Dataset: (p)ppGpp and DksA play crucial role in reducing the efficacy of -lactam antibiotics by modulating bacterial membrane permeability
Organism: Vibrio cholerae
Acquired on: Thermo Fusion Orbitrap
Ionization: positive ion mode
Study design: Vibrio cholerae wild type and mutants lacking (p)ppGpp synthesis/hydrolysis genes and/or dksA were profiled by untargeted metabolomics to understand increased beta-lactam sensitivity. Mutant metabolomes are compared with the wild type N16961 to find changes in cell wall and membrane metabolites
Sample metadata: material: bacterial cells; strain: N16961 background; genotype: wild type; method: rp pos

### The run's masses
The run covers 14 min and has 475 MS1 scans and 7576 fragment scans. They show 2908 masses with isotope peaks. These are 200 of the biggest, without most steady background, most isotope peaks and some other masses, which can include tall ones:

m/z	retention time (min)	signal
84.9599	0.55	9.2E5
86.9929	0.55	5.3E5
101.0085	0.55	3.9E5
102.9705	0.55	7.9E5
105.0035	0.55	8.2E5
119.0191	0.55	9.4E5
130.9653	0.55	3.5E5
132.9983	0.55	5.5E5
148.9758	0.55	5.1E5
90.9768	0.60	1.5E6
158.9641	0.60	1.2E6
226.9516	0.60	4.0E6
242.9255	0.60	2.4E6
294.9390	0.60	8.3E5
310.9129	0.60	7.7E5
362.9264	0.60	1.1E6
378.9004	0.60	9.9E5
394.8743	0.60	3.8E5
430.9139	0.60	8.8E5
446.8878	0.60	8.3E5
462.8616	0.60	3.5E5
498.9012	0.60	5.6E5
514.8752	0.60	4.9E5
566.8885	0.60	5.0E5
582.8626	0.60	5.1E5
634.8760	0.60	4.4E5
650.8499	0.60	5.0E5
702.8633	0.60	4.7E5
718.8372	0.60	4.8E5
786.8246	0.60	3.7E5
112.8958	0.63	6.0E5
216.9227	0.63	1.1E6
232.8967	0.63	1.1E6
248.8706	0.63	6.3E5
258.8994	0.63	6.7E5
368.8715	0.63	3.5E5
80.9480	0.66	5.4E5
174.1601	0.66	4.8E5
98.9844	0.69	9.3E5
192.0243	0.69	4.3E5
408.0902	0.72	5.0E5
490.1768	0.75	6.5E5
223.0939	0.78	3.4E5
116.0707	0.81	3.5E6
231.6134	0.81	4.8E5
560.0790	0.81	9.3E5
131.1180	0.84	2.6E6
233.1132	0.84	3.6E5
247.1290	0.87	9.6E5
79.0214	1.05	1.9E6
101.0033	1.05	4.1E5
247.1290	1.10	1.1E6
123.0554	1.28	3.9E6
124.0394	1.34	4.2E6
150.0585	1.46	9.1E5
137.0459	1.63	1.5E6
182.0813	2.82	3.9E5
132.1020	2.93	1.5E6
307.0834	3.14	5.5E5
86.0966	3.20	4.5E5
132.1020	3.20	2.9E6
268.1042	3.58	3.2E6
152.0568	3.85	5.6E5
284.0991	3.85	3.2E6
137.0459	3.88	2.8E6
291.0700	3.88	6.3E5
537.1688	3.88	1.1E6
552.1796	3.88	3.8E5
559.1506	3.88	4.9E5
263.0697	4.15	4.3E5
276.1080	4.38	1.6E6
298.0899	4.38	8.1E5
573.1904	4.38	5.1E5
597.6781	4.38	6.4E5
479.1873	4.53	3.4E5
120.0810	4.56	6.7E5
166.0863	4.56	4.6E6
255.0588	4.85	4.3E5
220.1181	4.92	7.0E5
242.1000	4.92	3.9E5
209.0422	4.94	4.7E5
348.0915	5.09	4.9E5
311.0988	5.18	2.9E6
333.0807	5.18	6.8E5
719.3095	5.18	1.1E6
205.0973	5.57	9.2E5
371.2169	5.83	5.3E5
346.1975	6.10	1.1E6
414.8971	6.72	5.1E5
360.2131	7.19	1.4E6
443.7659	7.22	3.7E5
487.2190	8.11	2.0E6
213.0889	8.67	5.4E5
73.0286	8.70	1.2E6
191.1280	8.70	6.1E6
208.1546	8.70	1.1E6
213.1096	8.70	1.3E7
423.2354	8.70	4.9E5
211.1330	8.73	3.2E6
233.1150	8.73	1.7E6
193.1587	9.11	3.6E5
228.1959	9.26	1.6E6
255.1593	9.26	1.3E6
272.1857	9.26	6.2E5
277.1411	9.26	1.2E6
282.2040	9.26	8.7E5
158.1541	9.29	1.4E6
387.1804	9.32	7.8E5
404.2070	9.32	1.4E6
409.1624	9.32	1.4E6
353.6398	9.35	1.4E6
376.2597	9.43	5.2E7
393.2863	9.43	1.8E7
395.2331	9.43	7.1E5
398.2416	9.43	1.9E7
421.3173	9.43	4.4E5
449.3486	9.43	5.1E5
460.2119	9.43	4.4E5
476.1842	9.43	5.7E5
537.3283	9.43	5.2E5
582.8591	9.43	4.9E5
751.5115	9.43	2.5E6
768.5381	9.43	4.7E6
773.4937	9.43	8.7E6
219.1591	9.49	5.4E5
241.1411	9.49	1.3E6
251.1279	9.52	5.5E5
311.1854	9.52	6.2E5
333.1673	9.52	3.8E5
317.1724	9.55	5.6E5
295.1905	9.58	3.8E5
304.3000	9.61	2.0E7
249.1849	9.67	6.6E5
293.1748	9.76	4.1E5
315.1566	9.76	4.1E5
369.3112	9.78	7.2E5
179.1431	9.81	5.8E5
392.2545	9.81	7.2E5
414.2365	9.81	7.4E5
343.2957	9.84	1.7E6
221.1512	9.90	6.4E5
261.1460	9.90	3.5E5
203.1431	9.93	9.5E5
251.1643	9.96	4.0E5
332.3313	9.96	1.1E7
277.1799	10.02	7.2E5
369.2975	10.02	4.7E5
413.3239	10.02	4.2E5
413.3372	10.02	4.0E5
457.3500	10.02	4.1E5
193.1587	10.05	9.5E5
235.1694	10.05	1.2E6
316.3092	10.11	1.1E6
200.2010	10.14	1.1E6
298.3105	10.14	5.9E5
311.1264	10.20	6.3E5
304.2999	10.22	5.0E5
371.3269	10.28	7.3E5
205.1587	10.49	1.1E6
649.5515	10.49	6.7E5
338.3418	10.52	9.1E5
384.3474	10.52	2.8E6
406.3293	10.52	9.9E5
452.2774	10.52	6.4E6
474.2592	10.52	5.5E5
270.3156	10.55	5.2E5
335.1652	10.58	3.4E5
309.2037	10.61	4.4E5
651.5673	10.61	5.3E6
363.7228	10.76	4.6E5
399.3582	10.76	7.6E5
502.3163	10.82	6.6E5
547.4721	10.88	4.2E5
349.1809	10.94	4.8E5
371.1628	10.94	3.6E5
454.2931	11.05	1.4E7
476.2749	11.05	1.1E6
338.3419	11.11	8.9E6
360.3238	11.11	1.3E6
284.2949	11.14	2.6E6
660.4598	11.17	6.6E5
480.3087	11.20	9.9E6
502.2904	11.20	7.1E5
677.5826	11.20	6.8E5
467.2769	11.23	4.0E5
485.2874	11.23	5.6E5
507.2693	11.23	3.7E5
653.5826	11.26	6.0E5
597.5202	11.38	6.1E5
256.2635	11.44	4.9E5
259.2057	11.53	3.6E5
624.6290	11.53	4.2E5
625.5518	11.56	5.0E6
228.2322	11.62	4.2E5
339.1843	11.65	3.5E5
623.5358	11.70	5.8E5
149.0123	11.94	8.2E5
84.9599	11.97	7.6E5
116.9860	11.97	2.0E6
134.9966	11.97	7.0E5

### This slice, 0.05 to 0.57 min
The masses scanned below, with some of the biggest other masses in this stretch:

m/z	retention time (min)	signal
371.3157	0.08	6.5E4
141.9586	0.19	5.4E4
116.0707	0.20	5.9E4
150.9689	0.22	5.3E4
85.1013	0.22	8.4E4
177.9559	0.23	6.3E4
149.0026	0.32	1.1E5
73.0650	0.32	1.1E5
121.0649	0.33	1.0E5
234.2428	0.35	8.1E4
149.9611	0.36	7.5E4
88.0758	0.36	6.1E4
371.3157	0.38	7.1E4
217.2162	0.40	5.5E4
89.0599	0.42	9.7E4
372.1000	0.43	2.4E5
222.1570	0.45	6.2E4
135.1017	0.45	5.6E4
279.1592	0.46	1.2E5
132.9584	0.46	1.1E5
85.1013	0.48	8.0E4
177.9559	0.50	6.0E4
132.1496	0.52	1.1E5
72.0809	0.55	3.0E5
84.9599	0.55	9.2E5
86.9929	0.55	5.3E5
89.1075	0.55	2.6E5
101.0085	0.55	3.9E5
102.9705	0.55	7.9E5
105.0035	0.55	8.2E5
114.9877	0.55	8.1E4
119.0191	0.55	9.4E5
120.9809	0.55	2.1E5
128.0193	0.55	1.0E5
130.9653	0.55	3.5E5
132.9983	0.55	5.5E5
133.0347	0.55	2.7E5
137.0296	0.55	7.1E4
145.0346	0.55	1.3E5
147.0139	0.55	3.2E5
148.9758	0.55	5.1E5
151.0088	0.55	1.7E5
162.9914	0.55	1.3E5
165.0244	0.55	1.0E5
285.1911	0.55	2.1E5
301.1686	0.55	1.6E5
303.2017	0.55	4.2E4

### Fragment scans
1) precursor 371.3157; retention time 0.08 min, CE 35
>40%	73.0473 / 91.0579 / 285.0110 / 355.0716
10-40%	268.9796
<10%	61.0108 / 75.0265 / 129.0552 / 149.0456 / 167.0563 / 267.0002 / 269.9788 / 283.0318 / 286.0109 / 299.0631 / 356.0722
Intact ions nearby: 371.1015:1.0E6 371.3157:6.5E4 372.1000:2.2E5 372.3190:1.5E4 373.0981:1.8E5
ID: Tentative composition C22H43O4+. The call may need more than this one scan. Much of the strong signal is not assigned to this ion. The spectrum may be mixed.

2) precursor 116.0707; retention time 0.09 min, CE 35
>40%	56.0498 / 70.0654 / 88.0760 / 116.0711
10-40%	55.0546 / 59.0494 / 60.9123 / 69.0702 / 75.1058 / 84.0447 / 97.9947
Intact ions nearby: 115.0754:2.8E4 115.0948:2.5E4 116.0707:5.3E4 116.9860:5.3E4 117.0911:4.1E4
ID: Composition C5H10NO2+; not identified further. Confidence 0.99.
Assigned peaks: 55.0546: C4H7+ (CH3NO2 lost); 56.0498: C3H6N+ (C2H4O2 lost); 59.0494: C3H7O+ (C2H3NO lost); 70.0654: C4H8N+ (CH2O2 lost); 84.0447: C4H6NO+ (CH4O lost); 88.0760: C4H10NO+ (CO lost); 116.0711: C5H10NO2+ (precursor)

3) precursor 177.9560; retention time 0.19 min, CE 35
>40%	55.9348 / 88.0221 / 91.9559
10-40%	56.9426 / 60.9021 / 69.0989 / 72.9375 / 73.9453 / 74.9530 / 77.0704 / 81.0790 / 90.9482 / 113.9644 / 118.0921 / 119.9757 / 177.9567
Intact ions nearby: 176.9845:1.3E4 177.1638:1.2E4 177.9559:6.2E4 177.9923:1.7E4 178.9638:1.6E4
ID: Likely inorganic or metal-containing ion. Confidence 0.80.

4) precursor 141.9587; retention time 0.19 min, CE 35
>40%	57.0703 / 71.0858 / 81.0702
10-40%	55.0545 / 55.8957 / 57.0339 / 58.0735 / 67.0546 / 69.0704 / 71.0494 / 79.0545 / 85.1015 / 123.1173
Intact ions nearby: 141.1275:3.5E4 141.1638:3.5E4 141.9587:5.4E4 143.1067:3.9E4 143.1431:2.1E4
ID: Formula: undetermined. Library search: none.

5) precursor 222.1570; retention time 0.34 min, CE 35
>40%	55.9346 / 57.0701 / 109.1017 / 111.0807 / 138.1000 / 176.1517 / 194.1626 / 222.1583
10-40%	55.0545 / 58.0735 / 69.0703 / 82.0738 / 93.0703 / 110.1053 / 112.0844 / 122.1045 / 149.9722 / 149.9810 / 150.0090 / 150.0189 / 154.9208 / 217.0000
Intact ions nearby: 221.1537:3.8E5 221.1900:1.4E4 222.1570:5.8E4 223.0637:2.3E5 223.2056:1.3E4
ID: Composition C14H21O2+; not identified further. The selected precursor is its M+1 isotope peak.

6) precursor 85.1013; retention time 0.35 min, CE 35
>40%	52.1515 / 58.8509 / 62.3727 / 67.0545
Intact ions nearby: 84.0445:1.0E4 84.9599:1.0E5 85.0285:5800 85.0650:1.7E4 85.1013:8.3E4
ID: Tentative composition C6H13+. A better scan would help confirm this. Much of the strong signal is not assigned to this ion. The spectrum may be mixed.

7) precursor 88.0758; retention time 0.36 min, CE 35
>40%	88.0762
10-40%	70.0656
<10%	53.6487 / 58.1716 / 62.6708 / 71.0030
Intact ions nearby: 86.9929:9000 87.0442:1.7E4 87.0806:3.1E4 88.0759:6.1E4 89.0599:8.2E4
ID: Likely formula C4H9NO ([M+H]+, ion C4H10NO+). A better scan would help confirm this. Confidence 0.90.
Possible structures for C4H9NO [M+H]+ (probability): 3-iminobutan-2-ol, CC(=N)C(C)O (0.07); 4-iminobutan-2-ol, CC(O)CC=N (0.04); something else (0.89)
Assigned peaks: 70.0656: C4H8N+ (H2O lost); 88.0762: C4H10NO+ (precursor)

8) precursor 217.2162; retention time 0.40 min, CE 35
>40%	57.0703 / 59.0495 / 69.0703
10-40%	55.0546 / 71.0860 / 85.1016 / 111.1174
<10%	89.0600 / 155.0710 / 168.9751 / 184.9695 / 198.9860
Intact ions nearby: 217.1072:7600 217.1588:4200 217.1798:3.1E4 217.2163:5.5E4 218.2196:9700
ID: Likely formula C13H28O2 ([M+H]+, ion C13H29O2+). Confidence 0.99.
Assigned peaks: 55.0546: C4H7+; 57.0703: C4H9+ (C9H20O2 lost); 59.0495: C3H7O+ (C10H22O lost); 69.0703: C5H9+; 71.0860: C5H11+ (C8H18O2 lost); 85.1016: C6H13+ (C7H16O2 lost); 111.1174: C8H15+

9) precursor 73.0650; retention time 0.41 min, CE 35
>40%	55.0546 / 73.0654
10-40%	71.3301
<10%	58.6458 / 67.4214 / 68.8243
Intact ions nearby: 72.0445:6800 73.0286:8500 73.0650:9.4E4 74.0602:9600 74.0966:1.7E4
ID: Composition C4H9O+; not identified further. A better scan would help confirm this. Confidence 0.98.
Possible structures for C4H8O [M+H]+ (probability): 2-methylpropanal, CC(C)C=O (0.13); Butanone, CCC(C)=O (0.06); Butanal, CCCC=O (0.03); something else (0.78)
Assigned peaks: 55.0546: C4H7+ (H2O lost); 73.0654: C4H9O+ (precursor)

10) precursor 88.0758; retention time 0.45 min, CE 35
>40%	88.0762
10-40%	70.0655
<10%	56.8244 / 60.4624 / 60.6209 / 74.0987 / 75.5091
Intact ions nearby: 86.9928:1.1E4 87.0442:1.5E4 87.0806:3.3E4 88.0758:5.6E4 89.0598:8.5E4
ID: Likely formula C4H9NO ([M+H]+, ion C4H10NO+). Confidence 0.97.
Possible structures for C4H9NO [M+H]+ (probability): 3-iminobutan-2-ol, CC(=N)C(C)O (0.08); 4-iminobutan-2-ol, CC(O)CC=N (0.05); something else (0.87)
Assigned peaks: 70.0655: C4H8N+ (H2O lost); 88.0762: C4H10NO+ (precursor)

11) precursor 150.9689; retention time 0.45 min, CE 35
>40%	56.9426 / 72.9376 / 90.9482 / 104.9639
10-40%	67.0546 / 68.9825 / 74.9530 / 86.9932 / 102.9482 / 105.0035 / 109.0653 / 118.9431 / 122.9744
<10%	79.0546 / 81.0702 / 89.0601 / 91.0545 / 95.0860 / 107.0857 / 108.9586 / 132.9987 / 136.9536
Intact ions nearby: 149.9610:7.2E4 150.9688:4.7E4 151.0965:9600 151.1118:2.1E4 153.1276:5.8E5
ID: Likely iron adduct ion: FeC2H7O4+. Confidence 0.97. The spectrum may be mixed.

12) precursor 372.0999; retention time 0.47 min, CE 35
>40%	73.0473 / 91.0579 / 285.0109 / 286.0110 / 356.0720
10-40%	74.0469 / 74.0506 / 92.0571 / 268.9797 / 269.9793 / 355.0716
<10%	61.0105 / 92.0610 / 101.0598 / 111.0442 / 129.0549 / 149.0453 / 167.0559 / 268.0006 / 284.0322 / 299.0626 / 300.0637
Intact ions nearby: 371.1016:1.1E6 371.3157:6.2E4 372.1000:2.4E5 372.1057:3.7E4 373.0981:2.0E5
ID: Likely metal adduct ion. A better scan would help confirm this. Confidence 0.91.

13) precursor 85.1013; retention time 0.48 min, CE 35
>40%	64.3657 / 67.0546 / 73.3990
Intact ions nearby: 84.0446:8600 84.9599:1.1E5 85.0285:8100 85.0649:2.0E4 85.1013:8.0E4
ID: Composition C6H13+; not identified further. A better scan would help confirm this. Much of the strong signal is not assigned to this ion. The spectrum may be mixed.

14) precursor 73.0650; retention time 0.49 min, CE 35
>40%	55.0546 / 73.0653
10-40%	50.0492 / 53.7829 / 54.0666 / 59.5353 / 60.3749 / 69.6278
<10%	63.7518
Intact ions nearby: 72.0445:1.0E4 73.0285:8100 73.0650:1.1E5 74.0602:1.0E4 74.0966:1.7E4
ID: Likely formula C4H8O ([M+H]+, ion C4H9O+). Confidence 0.71.
Possible structures for C4H8O [M+H]+ (probability): 2-methylpropanal, CC(C)C=O (0.37); Butanone, CCC(C)=O (0.15); Butanal, CCCC=O (0.10); something else (0.38)
Assigned peaks: 55.0546: C4H7+ (H2O lost); 73.0653: C4H9O+ (precursor)

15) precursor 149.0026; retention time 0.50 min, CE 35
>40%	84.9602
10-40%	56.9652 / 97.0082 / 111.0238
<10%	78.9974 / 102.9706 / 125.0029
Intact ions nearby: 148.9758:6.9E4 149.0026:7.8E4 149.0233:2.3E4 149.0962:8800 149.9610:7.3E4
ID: Likely calcium adduct ion: CaC5H5N2O+. Confidence 0.70. The spectrum may be mixed.

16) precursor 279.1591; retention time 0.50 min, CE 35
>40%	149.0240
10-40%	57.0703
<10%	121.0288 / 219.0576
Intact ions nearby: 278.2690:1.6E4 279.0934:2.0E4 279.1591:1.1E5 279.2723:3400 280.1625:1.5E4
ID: [M+H]+ of C16H22O4; probably Dibutyl phthalate, CCCCOC(=O)c1ccccc1C(=O)OCCCC or a near isomer. Confidence 0.82. Class: Benzene and substituted derivatives.
Assigned peaks: 57.0703: C4H9+; 149.0240: C8H5O3+ (C8H18O lost)

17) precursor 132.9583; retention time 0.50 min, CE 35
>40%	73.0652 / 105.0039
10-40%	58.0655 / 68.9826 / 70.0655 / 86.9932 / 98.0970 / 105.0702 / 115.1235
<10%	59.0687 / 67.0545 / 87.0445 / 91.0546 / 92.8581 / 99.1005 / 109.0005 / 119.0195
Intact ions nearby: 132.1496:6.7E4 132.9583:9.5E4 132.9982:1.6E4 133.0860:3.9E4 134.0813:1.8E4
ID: Formula: undetermined. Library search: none.

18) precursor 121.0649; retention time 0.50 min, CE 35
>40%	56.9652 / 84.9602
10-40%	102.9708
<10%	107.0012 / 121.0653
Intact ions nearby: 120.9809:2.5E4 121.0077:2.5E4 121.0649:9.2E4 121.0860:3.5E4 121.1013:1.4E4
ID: Composition C8H9O+; not identified further. May be an in-source fragment. Much of the strong signal is not assigned to this ion. The spectrum may be mixed.

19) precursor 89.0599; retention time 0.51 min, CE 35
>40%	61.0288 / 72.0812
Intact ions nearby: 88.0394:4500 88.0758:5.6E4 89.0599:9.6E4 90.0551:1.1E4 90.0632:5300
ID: Likely formula C4H8O2 ([M+H]+, ion C4H9O2+). A better scan would help confirm this. Confidence 0.71.
Possible structures for C4H8O2 [M+H]+ (probability): Ethyl acetate, CCOC(C)=O (0.45); Isopropyl formate, CC(C)OC=O (0.07); 1,3-Dioxane, C1COCOC1 (0.04); something else (0.44)
Assigned peaks: 61.0288: C2H5O2+ (C2H4 lost)

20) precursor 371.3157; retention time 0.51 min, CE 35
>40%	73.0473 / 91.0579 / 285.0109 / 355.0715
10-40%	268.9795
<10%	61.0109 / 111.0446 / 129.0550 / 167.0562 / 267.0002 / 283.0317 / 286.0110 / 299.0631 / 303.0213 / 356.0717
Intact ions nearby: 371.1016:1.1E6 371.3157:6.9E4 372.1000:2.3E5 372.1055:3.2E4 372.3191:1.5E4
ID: Tentative composition C22H43O4+. The call may need more than this one scan. Much of the strong signal is not assigned to this ion. The spectrum may be mixed.

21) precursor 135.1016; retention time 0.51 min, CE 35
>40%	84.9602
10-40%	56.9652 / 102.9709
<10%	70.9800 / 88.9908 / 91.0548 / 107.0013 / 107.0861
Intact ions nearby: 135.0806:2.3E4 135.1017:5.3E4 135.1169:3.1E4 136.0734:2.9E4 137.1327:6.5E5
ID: Tentative composition C6H15O3+. Much of the strong signal is not assigned to this ion. The spectrum may be mixed.

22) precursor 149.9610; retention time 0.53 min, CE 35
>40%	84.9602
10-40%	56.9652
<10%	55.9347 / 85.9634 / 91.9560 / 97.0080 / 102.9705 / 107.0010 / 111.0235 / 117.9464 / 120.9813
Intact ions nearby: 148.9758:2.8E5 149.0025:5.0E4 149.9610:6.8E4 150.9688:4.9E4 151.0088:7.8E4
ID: Likely inorganic or metal-containing ion. Confidence 0.80.

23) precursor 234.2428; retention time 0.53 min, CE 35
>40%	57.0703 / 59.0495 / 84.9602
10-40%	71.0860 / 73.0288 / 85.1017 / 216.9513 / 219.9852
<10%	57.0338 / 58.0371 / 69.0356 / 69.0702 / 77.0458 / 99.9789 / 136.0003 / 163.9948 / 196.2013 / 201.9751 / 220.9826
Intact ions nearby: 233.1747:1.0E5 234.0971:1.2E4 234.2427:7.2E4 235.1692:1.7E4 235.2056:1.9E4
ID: Likely formula C13H28O2 ([M+NH4]+, ion C13H32NO2+). Confidence 0.80. Class: Organooxygen compounds.
Assigned peaks: 57.0338: C3H5O+; 57.0703: C4H9+; 59.0495: C3H7O+; 69.0702: C5H9+; 71.0860: C5H11+; 85.1017: C6H13+

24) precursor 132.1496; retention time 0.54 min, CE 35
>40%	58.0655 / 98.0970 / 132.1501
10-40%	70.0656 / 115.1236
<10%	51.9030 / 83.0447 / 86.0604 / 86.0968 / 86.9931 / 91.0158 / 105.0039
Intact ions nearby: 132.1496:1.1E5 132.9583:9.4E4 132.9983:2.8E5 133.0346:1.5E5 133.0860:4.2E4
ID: Composition C6H18N3+; not identified further. Confidence 1.00. Class: Organonitrogen compounds.
Assigned peaks: 58.0655: C3H8N+ (C3H10N2 lost); 70.0656: C4H8N+; 86.0968: C5H12N+ (CH6N2 lost); 115.1236: C6H15N2+ (NH3 lost); 132.1501: C6H18N3+ (precursor)

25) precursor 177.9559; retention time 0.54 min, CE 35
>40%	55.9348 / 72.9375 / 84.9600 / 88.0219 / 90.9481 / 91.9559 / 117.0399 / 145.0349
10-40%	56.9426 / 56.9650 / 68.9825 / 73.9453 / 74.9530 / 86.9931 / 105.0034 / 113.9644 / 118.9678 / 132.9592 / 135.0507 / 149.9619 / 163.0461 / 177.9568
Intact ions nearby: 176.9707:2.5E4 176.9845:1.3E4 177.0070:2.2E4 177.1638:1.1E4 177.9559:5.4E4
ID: Likely inorganic or metal-containing ion. Confidence 0.80.

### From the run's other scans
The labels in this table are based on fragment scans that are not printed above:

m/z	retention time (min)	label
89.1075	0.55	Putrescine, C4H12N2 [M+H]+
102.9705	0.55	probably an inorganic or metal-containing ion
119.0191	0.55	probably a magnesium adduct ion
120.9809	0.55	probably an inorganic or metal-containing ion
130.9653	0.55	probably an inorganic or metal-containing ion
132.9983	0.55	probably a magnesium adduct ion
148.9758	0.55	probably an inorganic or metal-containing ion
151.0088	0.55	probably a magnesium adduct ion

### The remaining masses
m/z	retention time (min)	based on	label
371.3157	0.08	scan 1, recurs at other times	tentatively C22H43O4+ (the spectrum may be mixed) (perhaps background, or a peak's tail)
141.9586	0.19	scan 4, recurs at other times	not assigned (perhaps background, or a peak's tail)
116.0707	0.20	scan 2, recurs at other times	C5H10NO2+ (perhaps background, or a peak's tail)
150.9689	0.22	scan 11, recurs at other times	probably an iron adduct ion (perhaps background, or a peak's tail)
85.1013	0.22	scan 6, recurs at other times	tentatively C6H13+ (the spectrum may be mixed) (perhaps background, or a peak's tail)
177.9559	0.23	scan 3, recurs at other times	probably an inorganic or metal-containing ion (perhaps background, or a peak's tail)
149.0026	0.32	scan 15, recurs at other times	probably a calcium adduct ion (perhaps background, or a peak's tail)
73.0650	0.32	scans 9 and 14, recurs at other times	probably C4H8O [M+H]+ (perhaps background, or a peak's tail)
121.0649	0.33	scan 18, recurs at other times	probably C8H9O+ (the spectrum may be mixed) (perhaps background, or a peak's tail)
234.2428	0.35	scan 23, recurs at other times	probably C13H28O2 [M+NH4]+ (perhaps background, or a peak's tail)
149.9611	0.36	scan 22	probably an inorganic or metal-containing ion
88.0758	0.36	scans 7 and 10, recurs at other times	probably C4H9NO [M+H]+ (perhaps background, or a peak's tail)
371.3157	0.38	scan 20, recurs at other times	tentatively C22H43O4+ (the spectrum may be mixed) (perhaps background, or a peak's tail)
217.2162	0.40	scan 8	probably C13H28O2 [M+H]+
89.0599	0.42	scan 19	probably C4H8O2 [M+H]+
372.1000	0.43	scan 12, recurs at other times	probably a metal adduct ion (perhaps background, or a peak's tail)
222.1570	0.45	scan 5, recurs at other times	perhaps an isotope peak of C14H21O2+ (perhaps background, or a peak's tail)
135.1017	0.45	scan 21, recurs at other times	tentatively C6H15O3+ (the spectrum may be mixed) (perhaps background, or a peak's tail)
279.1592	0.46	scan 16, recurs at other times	likely Dibutyl phthalate or an isomer, C16H22O4 [M+H]+, usually a lab contaminant (perhaps background, or a peak's tail)
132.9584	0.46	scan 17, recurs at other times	not assigned (perhaps background, or a peak's tail)
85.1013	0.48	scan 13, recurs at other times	probably C6H13+ (the spectrum may be mixed) (perhaps background, or a peak's tail)
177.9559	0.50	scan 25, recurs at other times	probably an inorganic or metal-containing ion (perhaps background, or a peak's tail)
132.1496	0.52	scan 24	C6H18N3+
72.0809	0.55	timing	probably [M+H-NH3]+ of the molecule that gives 89.1075 (Putrescine)
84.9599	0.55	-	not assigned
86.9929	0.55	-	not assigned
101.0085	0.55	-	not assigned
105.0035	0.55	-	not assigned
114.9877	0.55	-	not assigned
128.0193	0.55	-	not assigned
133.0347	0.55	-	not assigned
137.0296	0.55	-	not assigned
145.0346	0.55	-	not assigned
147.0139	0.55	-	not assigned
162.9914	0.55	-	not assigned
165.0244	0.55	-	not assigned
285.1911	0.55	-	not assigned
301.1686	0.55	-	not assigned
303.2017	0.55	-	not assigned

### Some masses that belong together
- At 0.55 min, 2 masses probably come from one molecule, Putrescine (C4H12N2): 89.1075 [M+H]+ and 72.0809 [M+H-NH3]+.